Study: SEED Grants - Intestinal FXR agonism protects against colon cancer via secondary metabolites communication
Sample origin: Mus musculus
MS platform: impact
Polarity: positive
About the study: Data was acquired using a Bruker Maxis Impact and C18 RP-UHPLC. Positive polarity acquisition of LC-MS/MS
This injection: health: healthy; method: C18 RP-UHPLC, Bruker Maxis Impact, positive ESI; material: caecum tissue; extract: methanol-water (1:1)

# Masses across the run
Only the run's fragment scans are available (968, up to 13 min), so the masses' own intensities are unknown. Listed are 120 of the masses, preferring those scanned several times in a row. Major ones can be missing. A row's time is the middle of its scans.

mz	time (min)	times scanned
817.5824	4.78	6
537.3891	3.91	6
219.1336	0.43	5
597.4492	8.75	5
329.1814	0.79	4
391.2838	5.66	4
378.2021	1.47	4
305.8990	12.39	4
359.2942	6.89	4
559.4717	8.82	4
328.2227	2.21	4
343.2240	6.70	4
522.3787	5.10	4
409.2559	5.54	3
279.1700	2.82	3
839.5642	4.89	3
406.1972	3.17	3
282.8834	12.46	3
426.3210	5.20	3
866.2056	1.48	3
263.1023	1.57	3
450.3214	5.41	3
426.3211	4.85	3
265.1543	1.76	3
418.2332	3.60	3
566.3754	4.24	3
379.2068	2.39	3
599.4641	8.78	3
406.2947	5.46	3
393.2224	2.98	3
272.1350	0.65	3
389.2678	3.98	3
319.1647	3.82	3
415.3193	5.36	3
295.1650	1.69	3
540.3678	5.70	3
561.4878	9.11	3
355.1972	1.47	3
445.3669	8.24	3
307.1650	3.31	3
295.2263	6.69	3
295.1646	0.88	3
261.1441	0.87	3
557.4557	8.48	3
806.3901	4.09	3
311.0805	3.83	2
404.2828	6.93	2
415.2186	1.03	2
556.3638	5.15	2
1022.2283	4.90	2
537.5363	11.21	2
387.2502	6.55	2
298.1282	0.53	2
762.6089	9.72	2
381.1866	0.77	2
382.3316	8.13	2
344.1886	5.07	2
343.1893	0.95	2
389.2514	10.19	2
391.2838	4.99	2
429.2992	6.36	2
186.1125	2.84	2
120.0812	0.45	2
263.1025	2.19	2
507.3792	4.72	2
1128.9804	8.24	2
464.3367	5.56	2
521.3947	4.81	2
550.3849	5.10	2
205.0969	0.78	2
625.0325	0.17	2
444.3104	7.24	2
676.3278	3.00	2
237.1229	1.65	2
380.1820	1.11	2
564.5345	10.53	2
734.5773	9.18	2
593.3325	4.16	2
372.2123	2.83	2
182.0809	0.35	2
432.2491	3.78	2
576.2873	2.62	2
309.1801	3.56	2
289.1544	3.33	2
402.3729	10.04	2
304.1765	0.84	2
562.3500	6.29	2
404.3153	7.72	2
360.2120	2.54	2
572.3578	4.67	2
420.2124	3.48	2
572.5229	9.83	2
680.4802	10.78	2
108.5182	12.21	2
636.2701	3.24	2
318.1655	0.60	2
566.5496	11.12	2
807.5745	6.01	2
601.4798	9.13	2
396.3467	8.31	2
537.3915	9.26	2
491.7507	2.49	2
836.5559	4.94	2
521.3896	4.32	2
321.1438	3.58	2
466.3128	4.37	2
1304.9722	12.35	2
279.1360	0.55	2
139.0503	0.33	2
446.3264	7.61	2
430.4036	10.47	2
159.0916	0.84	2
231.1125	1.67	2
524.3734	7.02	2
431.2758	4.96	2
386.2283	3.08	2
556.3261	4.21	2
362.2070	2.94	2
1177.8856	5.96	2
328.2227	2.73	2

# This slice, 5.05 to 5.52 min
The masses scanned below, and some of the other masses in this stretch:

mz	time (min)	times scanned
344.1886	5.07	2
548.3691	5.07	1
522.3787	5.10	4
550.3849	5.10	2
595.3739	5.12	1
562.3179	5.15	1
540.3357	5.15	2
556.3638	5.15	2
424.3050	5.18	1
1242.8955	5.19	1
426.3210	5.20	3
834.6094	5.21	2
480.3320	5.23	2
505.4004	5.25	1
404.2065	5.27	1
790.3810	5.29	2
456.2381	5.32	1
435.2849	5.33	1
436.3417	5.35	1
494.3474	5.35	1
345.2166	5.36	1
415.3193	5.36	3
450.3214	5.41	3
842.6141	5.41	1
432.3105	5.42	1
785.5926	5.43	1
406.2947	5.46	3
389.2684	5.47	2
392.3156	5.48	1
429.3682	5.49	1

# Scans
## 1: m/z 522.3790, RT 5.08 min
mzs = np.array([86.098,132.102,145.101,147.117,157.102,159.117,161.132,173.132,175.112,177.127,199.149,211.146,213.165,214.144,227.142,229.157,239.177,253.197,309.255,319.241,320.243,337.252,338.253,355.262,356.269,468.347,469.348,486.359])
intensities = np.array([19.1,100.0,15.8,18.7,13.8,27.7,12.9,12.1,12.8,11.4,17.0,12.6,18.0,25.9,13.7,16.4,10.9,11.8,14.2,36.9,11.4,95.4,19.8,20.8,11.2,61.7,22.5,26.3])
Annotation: C30H52NO6+; most likely C30H51NO6 as [M+H]+. No structure assigned. Estimated probability 0.98. Likely class: Steroids and steroid derivatives.
Chance of each structure for C30H51NO6 [M+H]+: CC(C)CC(NC(=O)CCC(C)C1CCC2C3C(O)C(O)C4CC(O)CCC4(C)C3CCC12C)C(=O)O (in silico) (0.21) | other (0.79)
Peaks: 486.359 = C30H48NO4+ | 468.347 = C30H46NO3+ | 227.142 = C16H19O+ | 214.144 = C11H20NO3+ | 213.165 = C16H21+ | 177.127 = C12H17O+ | 175.112 = C12H15O+ | 173.132 = C13H17+ | 161.132 = C12H17+ | 159.117 = C12H15+ | 157.102 = C12H13+ | 147.117 = C11H15+ | 145.101 = C11H13+ | 132.102 = C6H14NO2+

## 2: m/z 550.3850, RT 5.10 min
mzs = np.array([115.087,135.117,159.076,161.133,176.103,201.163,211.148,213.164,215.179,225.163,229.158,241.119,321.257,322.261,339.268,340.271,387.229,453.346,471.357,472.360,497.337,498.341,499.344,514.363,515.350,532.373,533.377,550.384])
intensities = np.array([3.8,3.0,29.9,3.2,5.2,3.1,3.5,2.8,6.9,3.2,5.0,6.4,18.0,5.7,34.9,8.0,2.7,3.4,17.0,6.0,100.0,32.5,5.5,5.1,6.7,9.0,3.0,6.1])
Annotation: Neutral formula C30H51N3O6 ([M+H]+); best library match Citrulline-DCA, SMILES OC1CCC2(C)C(CCC3C2CC(O)C2(C)C(C(C)CCC(=O)NC(CCCNC(N)=O)C(=O)O)CCC32)C1.
Peaks: 550.384 = precursor | 532.373 = C30H50N3O5+ | 515.350 = C30H47N2O5+ | 514.363 = C30H48N3O4+ | 497.337 = C30H45N2O4+ | 471.357 = C29H47N2O3+ | 453.346 = C29H45N2O2+ | 339.268 = C24H35O+ | 241.119 = C11H17N2O4+ | 229.158 = C16H21O+ | 215.179 = C16H23+ | 213.164 = C16H21+ | 211.148 = C16H19+ | 201.163 = C15H21+ | 176.103 = C6H14N3O3+ | 161.133 = C12H17+ | 159.076 = C6H11N2O3+ | 135.117 = C10H15+ | 115.087 = C5H11N2O+

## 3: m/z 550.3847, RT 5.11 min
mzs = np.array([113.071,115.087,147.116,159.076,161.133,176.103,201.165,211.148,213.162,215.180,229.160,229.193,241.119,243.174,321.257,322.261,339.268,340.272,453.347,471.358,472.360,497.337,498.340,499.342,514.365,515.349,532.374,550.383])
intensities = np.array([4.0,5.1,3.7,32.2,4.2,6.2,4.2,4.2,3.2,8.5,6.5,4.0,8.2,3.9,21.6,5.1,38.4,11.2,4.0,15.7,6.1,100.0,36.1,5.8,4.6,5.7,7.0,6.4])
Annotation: C30H51N3O6, seen as [M+H]+. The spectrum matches Citrulline-DCA, CC(CCC(=O)NC(CCCNC(N)=O)C(=O)O)C1CCC2C3CCC4CC(O)CCC4(C)C3CC(O)C12C (MSI level 2).
Peaks: 550.383 = precursor | 532.374 = C30H50N3O5+ | 515.349 = C30H47N2O5+ | 514.365 = C30H48N3O4+ | 497.337 = C30H45N2O4+ | 471.358 = C29H47N2O3+ | 453.347 = C29H45N2O2+ | 339.268 = C24H35O+ | 243.174 = C17H23O+ | 241.119 = C11H17N2O4+ | 215.180 = C16H23+ | 211.148 = C16H19+ | 201.165 = C15H21+ | 176.103 = C6H14N3O3+ | 161.133 = C12H17+ | 159.076 = C6H11N2O3+ | 147.116 = C11H15+ | 115.087 = C5H11N2O+ | 113.071 = C5H9N2O+

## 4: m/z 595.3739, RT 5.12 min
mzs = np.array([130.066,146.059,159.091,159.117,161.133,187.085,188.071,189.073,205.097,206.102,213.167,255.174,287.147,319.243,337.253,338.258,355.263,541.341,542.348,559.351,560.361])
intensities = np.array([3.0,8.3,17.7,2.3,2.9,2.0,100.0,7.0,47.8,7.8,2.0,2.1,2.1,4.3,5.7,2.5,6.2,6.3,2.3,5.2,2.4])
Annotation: C35H51N2O6+; most likely C35H50N2O6 as [M+H]+. No structure assigned. Estimated probability 0.97. Likely class: Steroids and steroid derivatives.
Peaks: 559.351 = C35H47N2O4+ | 541.341 = C35H45N2O3+ | 355.263 = C24H35O2+ | 337.253 = C24H33O+ | 319.243 = C24H31+ | 205.097 = C11H13N2O2+ | 188.071 = C11H10NO2+ | 159.091 = C10H11N2+ | 146.059 = C9H8NO+

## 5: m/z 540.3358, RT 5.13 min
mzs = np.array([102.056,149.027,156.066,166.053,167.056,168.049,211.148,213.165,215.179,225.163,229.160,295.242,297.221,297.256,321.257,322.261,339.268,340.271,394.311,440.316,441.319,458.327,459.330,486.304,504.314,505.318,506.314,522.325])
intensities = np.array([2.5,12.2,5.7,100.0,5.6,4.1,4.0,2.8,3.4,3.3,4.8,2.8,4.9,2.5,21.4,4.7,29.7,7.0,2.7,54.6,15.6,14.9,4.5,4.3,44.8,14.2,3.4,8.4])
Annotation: C29H50NO6S+; most likely C29H49NO6S as [M+H]+. No structure assigned. Estimated probability 0.99. Likely class: Steroids and steroid derivatives.
Chance of each structure for C29H49NO6S [M+H]+: CC(CCC(=O)NC(CCS(C)=O)C(=O)O)C1CCC2C3CCC4CC(O)CCC4(C)C3CC(O)C12C (in silico) (0.19) | other (0.81)
Peaks: 522.325 = C29H48NO5S+ | 504.314 = C29H46NO4S+ | 486.304 = C29H44NO3S+ | 458.327 = C28H44NO4+ | 440.316 = C28H42NO3+ | 339.268 = C24H35O+ | 297.221 = C21H29O+ | 229.160 = C16H21O+ | 211.148 = C16H19+ | 166.053 = C5H12NO3S+ | 156.066 = C7H10NO3+ | 149.027 = C5H9O3S+

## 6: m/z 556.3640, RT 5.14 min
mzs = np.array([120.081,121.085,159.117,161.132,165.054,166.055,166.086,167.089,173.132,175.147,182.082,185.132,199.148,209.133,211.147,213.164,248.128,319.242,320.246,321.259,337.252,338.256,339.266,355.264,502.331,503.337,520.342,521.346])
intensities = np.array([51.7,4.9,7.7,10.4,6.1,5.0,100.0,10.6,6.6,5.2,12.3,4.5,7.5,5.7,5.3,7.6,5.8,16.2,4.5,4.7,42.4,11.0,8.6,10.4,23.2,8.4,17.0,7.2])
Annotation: [M+H]+ of C33H49NO6: Phe-CA, CC(CCC(=O)NC(Cc1ccccc1)C(=O)O)C1CCC2C3C(O)CC4CC(O)CCC4(C)C3CC(O)C12C, or an isomer much like it. Estimated probability 0.95. Likely class: Steroids and steroid derivatives.
Chance of each structure for C33H49NO6 [M+H]+: Phe-CA, CC(CCC(=O)NC(Cc1ccccc1)C(=O)O)C1CCC2C3C(O)CC4CC(O)CCC4(C)C3CC(O)C12C (0.10) | Phe-gMCA, CC(CCC(=O)NC(Cc1ccccc1)C(=O)O)C1CCC2C3C(O)C(O)C4CC(O)CCC4(C)C3CCC12C (in silico) (0.03) | other (0.87)
Peaks: 520.342 = C33H46NO4+ | 502.331 = C33H44NO3+ | 355.264 = C24H35O2+ | 337.252 = C24H33O+ | 321.259 = C24H33+ | 319.242 = C24H31+ | 248.128 = C14H18NO3+ | 213.164 = C16H21+ | 211.147 = C16H19+ | 209.133 = C16H17+ | 199.148 = C15H19+ | 185.132 = C14H17+ | 182.082 = C9H12NO3+ | 175.147 = C13H19+ | 173.132 = C13H17+ | 166.086 = C9H12NO2+ | 165.054 = C9H9O3+ | 161.132 = C12H17+ | 159.117 = C12H15+ | 120.081 = C8H10N+

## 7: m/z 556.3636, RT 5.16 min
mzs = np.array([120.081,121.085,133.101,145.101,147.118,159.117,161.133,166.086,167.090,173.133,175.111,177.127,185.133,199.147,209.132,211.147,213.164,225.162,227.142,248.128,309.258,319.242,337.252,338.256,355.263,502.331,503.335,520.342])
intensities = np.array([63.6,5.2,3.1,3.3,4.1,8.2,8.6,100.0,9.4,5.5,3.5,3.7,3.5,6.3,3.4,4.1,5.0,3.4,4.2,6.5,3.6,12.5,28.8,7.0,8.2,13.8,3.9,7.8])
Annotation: [M+H]+ of C33H49NO6: Phe-CA, CC(CCC(=O)NC(Cc1ccccc1)C(=O)O)C1CCC2C3C(O)CC4CC(O)CCC4(C)C3CC(O)C12C, or an isomer much like it. Estimated probability 0.96.
Chance of each structure for C33H49NO6 [M+H]+: Phe-CA, CC(CCC(=O)NC(Cc1ccccc1)C(=O)O)C1CCC2C3C(O)CC4CC(O)CCC4(C)C3CC(O)C12C (0.10) | Phe-gMCA, CC(CCC(=O)NC(Cc1ccccc1)C(=O)O)C1CCC2C3C(O)C(O)C4CC(O)CCC4(C)C3CCC12C (in silico) (0.03) | other (0.87)
Peaks: 520.342 = C33H46NO4+ | 502.331 = C33H44NO3+ | 355.263 = C24H35O2+ | 337.252 = C24H33O+ | 319.242 = C24H31+ | 248.128 = C14H18NO3+ | 213.164 = C16H21+ | 173.133 = C13H17+ | 166.086 = C9H12NO2+ | 161.133 = C12H17+ | 159.117 = C12H15+ | 120.081 = C8H10N+

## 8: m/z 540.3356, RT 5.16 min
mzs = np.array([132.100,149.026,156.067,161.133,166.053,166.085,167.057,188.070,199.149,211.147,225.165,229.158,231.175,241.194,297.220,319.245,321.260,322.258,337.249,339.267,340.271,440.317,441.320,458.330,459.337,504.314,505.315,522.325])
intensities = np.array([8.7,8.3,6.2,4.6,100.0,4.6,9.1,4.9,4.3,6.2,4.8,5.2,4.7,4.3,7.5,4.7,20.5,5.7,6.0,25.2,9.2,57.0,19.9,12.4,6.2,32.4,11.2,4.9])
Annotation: C29H50NO6S+; most likely C29H49NO6S as [M+H]+. No structure assigned. Estimated probability 0.97. Likely class: Steroids and steroid derivatives.
Chance of each structure for C29H49NO6S [M+H]+: CC(CCC(=O)NC(CCS(C)=O)C(=O)O)C1CCC2C3CCC4CC(O)CCC4(C)C3CC(O)C12C (in silico) (0.19) | other (0.81)
Peaks: 522.325 = C29H48NO5S+ | 504.314 = C29H46NO4S+ | 458.330 = C25H48NO4S+ | 440.317 = C28H42NO3+ | 339.267 = C24H35O+ | 322.258 = C16H36NO5+ | 319.245 = C21H35S+ | 297.220 = C21H29O+ | 231.175 = C16H23O+ | 225.165 = C17H21+ | 199.149 = C15H19+ | 188.070 = C11H10NO2+ | 166.053 = C5H12NO3S+ | 161.133 = C12H17+

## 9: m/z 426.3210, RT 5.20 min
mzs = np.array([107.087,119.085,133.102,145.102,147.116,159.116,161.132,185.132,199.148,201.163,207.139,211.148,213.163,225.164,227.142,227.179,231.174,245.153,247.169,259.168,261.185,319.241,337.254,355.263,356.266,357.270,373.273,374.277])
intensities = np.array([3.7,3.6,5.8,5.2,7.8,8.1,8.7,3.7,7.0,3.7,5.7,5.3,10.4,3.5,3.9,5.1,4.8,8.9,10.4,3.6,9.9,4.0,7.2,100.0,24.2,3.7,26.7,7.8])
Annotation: C24H40O5, [M+NH4]+: cholic acid or an isomer (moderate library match). CC(CCC(=O)O)C1CCC2C3C(O)CC4CC(O)CCC4(C)C3CC(O)C12C.
Peaks: 373.273 = C24H37O3+ | 355.263 = C24H35O2+ | 337.254 = C24H33O+ | 227.179 = C17H23+ | 213.163 = C16H21+ | 199.148 = C15H19+ | 185.132 = C14H17+ | 161.132 = C12H17+ | 159.116 = C12H15+ | 147.116 = C11H15+ | 145.102 = C11H13+ | 133.102 = C10H13+ | 119.085 = C9H11+ | 107.087 = C8H11+

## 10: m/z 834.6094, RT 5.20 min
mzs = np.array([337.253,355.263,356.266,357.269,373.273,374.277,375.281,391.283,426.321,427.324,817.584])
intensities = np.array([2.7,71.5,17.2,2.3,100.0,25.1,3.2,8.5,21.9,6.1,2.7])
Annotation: Appears at about the same time as scan 9, and together they fit one molecule, C24H40O5, as [M+NH4]+ there and [2M+NH4]+ here. The ion is then C48H84NO10+.
Peaks: 426.321 = C24H44NO5+ | 391.283 = C24H39O4+ | 373.273 = C24H37O3+ | 355.263 = C24H35O2+

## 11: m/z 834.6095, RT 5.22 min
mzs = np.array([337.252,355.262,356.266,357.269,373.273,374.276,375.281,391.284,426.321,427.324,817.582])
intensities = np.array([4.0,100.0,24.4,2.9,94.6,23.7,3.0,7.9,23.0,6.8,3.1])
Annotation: Elutes with scan 9, and the two masses fit one molecule, C24H40O5, as [M+NH4]+ there and [2M+NH4]+ here. That would make the ion C48H84NO10+.
Peaks: 426.321 = C24H44NO5+ | 391.284 = C24H39O4+ | 373.273 = C24H37O3+ | 355.262 = C24H35O2+

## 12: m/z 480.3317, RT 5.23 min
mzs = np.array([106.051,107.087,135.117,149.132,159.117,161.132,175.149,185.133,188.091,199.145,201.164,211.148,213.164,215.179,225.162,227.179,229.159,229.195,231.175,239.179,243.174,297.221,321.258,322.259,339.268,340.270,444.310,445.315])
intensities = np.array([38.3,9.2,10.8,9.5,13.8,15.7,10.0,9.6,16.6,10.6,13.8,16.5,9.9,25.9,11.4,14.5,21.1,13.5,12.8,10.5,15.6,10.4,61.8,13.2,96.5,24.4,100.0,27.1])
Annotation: C27H46NO6+; most likely C27H45NO6 as [M+H]+. No structure assigned. Estimated probability 0.98. Likely class: Steroids and steroid derivatives.
Peaks: 444.310 = C27H42NO4+ | 339.268 = C24H35O+ | 321.258 = C24H33+ | 243.174 = C17H23O+ | 239.179 = C18H23+ | 231.175 = C16H23O+ | 229.195 = C17H25+ | 229.159 = C16H21O+ | 227.179 = C17H23+ | 215.179 = C16H23+ | 213.164 = C16H21+ | 211.148 = C16H19+ | 201.164 = C15H21+ | 188.091 = C8H14NO4+ | 185.133 = C14H17+ | 175.149 = C13H19+ | 161.132 = C12H17+ | 159.117 = C12H15+ | 149.132 = C11H17+ | 135.117 = C10H15+ | 106.051 = C3H8NO3+

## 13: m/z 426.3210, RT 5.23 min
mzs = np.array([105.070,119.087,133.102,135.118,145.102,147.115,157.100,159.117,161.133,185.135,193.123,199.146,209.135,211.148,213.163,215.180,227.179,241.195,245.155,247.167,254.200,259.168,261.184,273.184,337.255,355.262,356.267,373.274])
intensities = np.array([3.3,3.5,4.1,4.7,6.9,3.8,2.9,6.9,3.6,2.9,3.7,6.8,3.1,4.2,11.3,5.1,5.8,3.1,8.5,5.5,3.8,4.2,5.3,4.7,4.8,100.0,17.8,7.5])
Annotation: [M+NH4]+ of C24H40O5: cholic acid, CC(CCC(=O)O)C1CCC2C3C(O)CC4CC(O)CCC4(C)C3CC(O)C12C, or an isomer much like it. Estimated probability 0.99. Likely class: Steroids and steroid derivatives.
Chance of each structure for C24H40O5 [M+NH4]+: cholic acid, CC(CCC(=O)O)C1CCC2C3C(O)CC4CC(O)CCC4(C)C3CC(O)C12C (0.45) | Muricholic acid, CC(CCC(=O)O)C1CCC2C3C(O)C(O)C4CC(O)CCC4(C)C3CCC12C (0.10) | CC(CCC(=O)O)C1C(O)CC2C3C(O)CC4CCCCC4(C)C3CC(O)C21C (0.07) | CC(CCC(=O)O)C1CC(O)C2C3CCC4CC(O)CCC4(C)C3C(O)CC12C (0.05) | 1,3,12-Trihydroxycholan-24-oic acid, CC(CCC(=O)O)C1CCC2C3CCC4CC(O)CC(O)C4(C)C3CC(O)C12C (0.04) | other (0.29)
Peaks: 373.274 = C24H37O3+ | 355.262 = C24H35O2+ | 227.179 = C17H23+ | 215.180 = C16H23+ | 213.163 = C16H21+ | 211.148 = C16H19+ | 159.117 = C12H15+ | 145.102 = C11H13+ | 133.102 = C10H13+

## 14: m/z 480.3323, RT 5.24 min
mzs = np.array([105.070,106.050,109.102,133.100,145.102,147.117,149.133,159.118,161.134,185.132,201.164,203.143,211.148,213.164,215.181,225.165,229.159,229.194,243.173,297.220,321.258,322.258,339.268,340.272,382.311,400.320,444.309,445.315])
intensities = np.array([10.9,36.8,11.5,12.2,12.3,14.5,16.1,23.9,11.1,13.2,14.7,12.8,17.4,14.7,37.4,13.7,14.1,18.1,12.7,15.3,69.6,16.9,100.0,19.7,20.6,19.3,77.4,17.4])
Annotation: C27H46NO6+; most likely C27H45NO6 as [M+H]+. No structure assigned. Estimated probability 0.97. Likely class: Steroids and steroid derivatives.
Peaks: 444.309 = C27H42NO4+ | 400.320 = C26H42NO2+ | 382.311 = C26H40NO+ | 339.268 = C24H35O+ | 322.258 = C16H36NO5+ | 321.258 = C24H33+ | 229.194 = C17H25+ | 229.159 = C16H21O+ | 213.164 = C16H21+ | 211.148 = C16H19+ | 203.143 = C14H19O+ | 201.164 = C15H21+ | 185.132 = C14H17+ | 149.133 = C11H17+ | 147.117 = C11H15+ | 145.102 = C11H13+ | 133.100 = C10H13+ | 109.102 = C8H13+ | 106.050 = C3H8NO3+ | 105.070 = C8H9+

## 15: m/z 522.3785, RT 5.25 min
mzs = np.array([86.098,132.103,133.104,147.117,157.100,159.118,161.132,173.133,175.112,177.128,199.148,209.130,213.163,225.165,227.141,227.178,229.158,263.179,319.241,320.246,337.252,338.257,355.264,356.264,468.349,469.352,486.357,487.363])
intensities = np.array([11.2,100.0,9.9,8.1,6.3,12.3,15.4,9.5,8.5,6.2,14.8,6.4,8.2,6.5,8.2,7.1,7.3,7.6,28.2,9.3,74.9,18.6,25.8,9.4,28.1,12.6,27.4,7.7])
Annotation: C30H52NO6+; most likely C30H51NO6 as [M+H]+. No structure assigned. Estimated probability 0.99. Likely class: Steroids and steroid derivatives.
Chance of each structure for C30H51NO6 [M+H]+: CC(C)CC(NC(=O)CCC(C)C1CCC2C3C(O)C(O)C4CC(O)CCC4(C)C3CCC12C)C(=O)O (in silico) (0.21) | other (0.79)
Peaks: 486.357 = C30H48NO4+ | 468.349 = C30H46NO3+ | 263.179 = C20H23+ | 229.158 = C16H21O+ | 213.163 = C16H21+ | 199.148 = C15H19+ | 177.128 = C12H17O+ | 175.112 = C12H15O+ | 173.133 = C13H17+ | 161.132 = C12H17+ | 147.117 = C11H15+ | 132.103 = C6H14NO2+

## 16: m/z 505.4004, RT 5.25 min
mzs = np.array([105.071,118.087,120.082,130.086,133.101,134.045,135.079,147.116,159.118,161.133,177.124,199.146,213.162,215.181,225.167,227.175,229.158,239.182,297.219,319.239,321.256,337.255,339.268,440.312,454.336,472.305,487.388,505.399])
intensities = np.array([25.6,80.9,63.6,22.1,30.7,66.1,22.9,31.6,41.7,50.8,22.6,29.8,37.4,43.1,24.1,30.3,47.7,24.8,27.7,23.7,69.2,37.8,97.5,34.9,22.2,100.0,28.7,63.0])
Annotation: Composition C30H53N2O4+; not identified further. This scan alone may not settle the call.

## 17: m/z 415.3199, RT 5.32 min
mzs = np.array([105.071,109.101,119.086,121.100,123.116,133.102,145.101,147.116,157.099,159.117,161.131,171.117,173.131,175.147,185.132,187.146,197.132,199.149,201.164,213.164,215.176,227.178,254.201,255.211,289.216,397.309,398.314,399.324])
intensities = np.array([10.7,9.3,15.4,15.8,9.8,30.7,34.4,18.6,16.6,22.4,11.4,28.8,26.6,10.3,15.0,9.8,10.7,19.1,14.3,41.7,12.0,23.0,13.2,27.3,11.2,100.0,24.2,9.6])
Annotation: C27H46O5, seen as [M+H-2H2O]+. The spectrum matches trihydroxycholestanoic acid, CC(CCCC(C)C1CCC2C3C(O)CC4CC(O)CCC4(C)C3CC(O)C12C)C(=O)O (MSI level 2). (Lipids and lipid-like molecules / Steroids and steroid derivatives).
Peaks: 397.309 = C27H41O2+ | 289.216 = C19H29O2+ | 255.211 = C19H27+ | 213.164 = C16H21+ | 201.164 = C15H21+ | 185.132 = C14H17+ | 173.131 = C13H17+ | 171.117 = C13H15+ | 159.117 = C12H15+ | 147.116 = C11H15+ | 145.101 = C11H13+ | 133.102 = C10H13+ | 123.116 = C9H15+ | 121.100 = C9H13+ | 119.086 = C9H11+ | 109.101 = C8H13+ | 105.071 = C8H9+

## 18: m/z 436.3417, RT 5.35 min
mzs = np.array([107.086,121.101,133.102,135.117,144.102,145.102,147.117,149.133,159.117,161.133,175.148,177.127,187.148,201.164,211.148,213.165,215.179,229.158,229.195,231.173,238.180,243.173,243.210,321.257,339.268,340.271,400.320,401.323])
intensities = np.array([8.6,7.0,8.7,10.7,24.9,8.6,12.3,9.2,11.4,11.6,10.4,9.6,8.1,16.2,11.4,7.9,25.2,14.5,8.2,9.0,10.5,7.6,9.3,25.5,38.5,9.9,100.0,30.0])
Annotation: C26H46NO4+; most likely C26H45NO4 as [M+H]+. No structure assigned. Estimated probability 0.97. Likely class: Steroids and steroid derivatives.
Chance of each structure for C26H45NO4 [M+H]+: CC(CCC(=O)OCCN)C1CCC2C3CCC4CC(O)CCC4(C)C3CC(O)C12C (in silico) (0.21) | other (0.79)
Peaks: 400.320 = C26H42NO2+ | 339.268 = C24H35O+ | 321.257 = C24H33+ | 243.210 = C18H27+ | 238.180 = C14H24NO2+ | 229.195 = C17H25+ | 229.158 = C16H21O+ | 215.179 = C16H23+ | 213.165 = C16H21+ | 211.148 = C16H19+ | 201.164 = C15H21+ | 187.148 = C14H19+ | 177.127 = C12H17O+ | 175.148 = C13H19+ | 161.133 = C12H17+ | 159.117 = C12H15+ | 149.133 = C11H17+ | 147.117 = C11H15+ | 145.102 = C11H13+ | 144.102 = C7H14NO2+ | 135.117 = C10H15+ | 133.102 = C10H13+ | 121.101 = C9H13+ | 107.086 = C8H11+

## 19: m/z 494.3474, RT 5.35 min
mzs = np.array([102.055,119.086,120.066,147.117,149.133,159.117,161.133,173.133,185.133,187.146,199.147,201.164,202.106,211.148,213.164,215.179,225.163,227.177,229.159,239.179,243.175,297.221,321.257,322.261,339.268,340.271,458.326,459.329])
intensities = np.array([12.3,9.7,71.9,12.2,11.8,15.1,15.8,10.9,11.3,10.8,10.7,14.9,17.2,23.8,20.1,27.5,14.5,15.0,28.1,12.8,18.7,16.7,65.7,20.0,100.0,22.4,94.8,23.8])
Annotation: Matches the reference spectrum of Thr-DCA. Formula C28H47NO6, ion [M+H]+, structure CC(O)C(NC(=O)CCC(C)C1CCC2C3CCC4CC(O)CCC4(C)C3CC(O)C12C)C(=O)O.
Peaks: 458.326 = C28H44NO4+ | 243.175 = C17H23O+ | 239.179 = C18H23+ | 229.159 = C16H21O+ | 225.163 = C17H21+ | 215.179 = C16H23+ | 213.164 = C16H21+ | 211.148 = C16H19+ | 201.164 = C15H21+ | 199.147 = C15H19+ | 185.133 = C14H17+ | 173.133 = C13H17+ | 161.133 = C12H17+ | 159.117 = C12H15+ | 149.133 = C11H17+ | 147.117 = C11H15+ | 120.066 = C4H10NO3+ | 119.086 = C9H11+ | 102.055 = C4H8NO2+

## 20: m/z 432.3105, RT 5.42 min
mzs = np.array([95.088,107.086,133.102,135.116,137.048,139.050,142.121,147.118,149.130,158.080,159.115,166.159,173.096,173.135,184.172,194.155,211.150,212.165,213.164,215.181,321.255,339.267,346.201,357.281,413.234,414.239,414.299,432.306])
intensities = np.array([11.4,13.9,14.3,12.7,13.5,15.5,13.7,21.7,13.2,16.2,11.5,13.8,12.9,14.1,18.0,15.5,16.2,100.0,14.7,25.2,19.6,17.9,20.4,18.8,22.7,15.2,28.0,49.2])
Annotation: Composition C26H42NO4+; not identified further. Estimated probability 0.98.
Peaks: 432.306 = precursor | 414.299 = C26H40NO3+ | 346.201 = C20H28NO4+ | 339.267 = C24H35O+ | 213.164 = C16H21+ | 212.165 = C12H22NO2+ | 194.155 = C12H20NO+ | 173.096 = C12H13O+ | 166.159 = C11H20N+ | 158.080 = C7H12NO3+ | 147.118 = C11H15+ | 137.048 = C7H7NO2+• | 133.102 = C10H13+ | 107.086 = C8H11+

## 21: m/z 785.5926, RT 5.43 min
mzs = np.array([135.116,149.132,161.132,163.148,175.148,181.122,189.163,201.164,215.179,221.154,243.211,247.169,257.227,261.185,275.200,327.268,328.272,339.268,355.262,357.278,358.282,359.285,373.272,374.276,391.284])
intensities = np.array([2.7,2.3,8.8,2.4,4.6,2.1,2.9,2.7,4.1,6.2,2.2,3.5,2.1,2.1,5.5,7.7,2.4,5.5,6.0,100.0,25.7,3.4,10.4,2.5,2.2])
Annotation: Composition C48H81O8+; not identified further. Estimated probability 1.00. Likely class: Steroids and steroid derivatives.
Peaks: 373.272 = C24H37O3+ | 357.278 = C24H37O2+ | 355.262 = C24H35O2+ | 339.268 = C24H35O+ | 327.268 = C23H35O+ | 275.200 = C18H27O2+ | 221.154 = C14H21O2+ | 215.179 = C16H23+ | 175.148 = C13H19+ | 161.132 = C12H17+

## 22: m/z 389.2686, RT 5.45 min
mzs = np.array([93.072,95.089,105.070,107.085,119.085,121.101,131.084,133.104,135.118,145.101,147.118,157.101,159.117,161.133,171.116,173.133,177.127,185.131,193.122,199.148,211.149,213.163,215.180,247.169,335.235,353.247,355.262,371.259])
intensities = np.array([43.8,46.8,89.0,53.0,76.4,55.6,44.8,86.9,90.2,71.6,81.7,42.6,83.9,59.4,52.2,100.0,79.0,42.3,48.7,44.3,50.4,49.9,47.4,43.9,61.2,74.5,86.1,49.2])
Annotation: Composition C24H37O4+; not identified further. Estimated probability 1.00. Likely class: Steroids and steroid derivatives.
Peaks: 371.259 = C24H35O3+ | 353.247 = C24H33O2+ | 247.169 = C16H23O2+ | 215.180 = C16H23+ | 211.149 = C16H19+ | 199.148 = C15H19+ | 193.122 = C12H17O2+ | 177.127 = C12H17O+ | 173.133 = C13H17+ | 171.116 = C13H15+ | 161.133 = C12H17+ | 159.117 = C12H15+ | 157.101 = C12H13+ | 145.101 = C11H13+ | 121.101 = C9H13+ | 119.085 = C9H11+ | 107.085 = C8H11+ | 105.070 = C8H9+

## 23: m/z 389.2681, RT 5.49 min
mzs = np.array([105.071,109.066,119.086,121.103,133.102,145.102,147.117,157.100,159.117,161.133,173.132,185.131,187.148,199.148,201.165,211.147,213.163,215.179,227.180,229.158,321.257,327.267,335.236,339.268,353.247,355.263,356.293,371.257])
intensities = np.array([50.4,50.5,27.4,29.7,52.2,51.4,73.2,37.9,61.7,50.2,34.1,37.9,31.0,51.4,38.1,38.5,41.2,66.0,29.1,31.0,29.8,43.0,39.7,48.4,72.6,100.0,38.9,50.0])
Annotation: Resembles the [M+H-H2O]+ spectrum of 12-Ketolithocholic acid (CC(CCC(=O)O)C1CCC2C3CCC4CC(O)CCC4(C)C3CC(=O)C12C, m/z 373.2737); the precursor differs by +O. That gives C24H37O4+. The link is tentative.
Peaks: 371.257 = C24H35O3+ | 353.247 = C24H33O2+ | 335.236 = C24H31O+ | 327.267 = C23H35O+ | 229.158 = C16H21O+ | 227.180 = C17H23+ | 215.179 = C16H23+ | 211.147 = C16H19+ | 201.165 = C15H21+ | 199.148 = C15H19+ | 187.148 = C14H19+ | 173.132 = C13H17+ | 161.133 = C12H17+ | 159.117 = C12H15+ | 157.100 = C12H13+ | 147.117 = C11H15+ | 133.102 = C10H13+ | 119.086 = C9H11+ | 105.071 = C8H9+

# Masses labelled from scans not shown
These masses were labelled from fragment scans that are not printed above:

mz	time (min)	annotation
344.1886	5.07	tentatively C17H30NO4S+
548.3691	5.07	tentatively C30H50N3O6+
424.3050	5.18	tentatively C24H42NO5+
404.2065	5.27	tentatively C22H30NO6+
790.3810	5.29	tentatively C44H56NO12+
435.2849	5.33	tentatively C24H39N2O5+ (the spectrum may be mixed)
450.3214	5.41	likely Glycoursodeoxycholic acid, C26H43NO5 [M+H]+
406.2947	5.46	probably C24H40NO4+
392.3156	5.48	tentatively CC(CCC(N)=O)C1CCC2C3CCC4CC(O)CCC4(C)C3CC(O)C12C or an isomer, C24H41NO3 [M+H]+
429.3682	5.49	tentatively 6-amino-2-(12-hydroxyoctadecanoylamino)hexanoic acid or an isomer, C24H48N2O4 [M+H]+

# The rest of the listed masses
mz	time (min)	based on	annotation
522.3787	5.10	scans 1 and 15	probably C30H51NO6 [M+H]+
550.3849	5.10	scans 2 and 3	putatively Citrulline-DCA, C30H51N3O6 [M+H]+
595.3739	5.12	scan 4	probably C35H50N2O6 [M+H]+
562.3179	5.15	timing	probably [M+Na]+ of the molecule that gives 540.3357 (C29H49NO6S)
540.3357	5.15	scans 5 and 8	probably C29H49NO6S [M+H]+
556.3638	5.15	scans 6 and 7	Phe-CA or an isomer, C33H49NO6 [M+H]+
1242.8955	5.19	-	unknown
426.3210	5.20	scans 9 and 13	cholic acid or an isomer, C24H40O5 [M+NH4]+
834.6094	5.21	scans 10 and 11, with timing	probably [2M+NH4]+ of the molecule that gives 426.3210 (cholic acid or an isomer)
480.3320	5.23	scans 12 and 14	probably C27H45NO6 [M+H]+
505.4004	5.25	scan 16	probably C30H53N2O4+
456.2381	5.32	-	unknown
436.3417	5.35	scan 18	probably C26H45NO4 [M+H]+
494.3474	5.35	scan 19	putatively Thr-DCA, C28H47NO6 [M+H]+
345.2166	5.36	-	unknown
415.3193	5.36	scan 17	putatively trihydroxycholestanoic acid, C27H46O5 [M+H-2H2O]+
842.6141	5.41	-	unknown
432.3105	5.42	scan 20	C26H42NO4+
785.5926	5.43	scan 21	C48H81O8+
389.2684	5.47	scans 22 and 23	C24H37O4+

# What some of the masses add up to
- At 5.15 min, 2 masses probably come from one molecule, C29H49NO6S: 540.3357 [M+H]+ and 562.3179 [M+Na]+.
- At 5.20 min, 2 masses probably come from one molecule, cholic acid or an isomer (C24H40O5): 426.3210 [M+NH4]+ and 834.6094 [2M+NH4]+.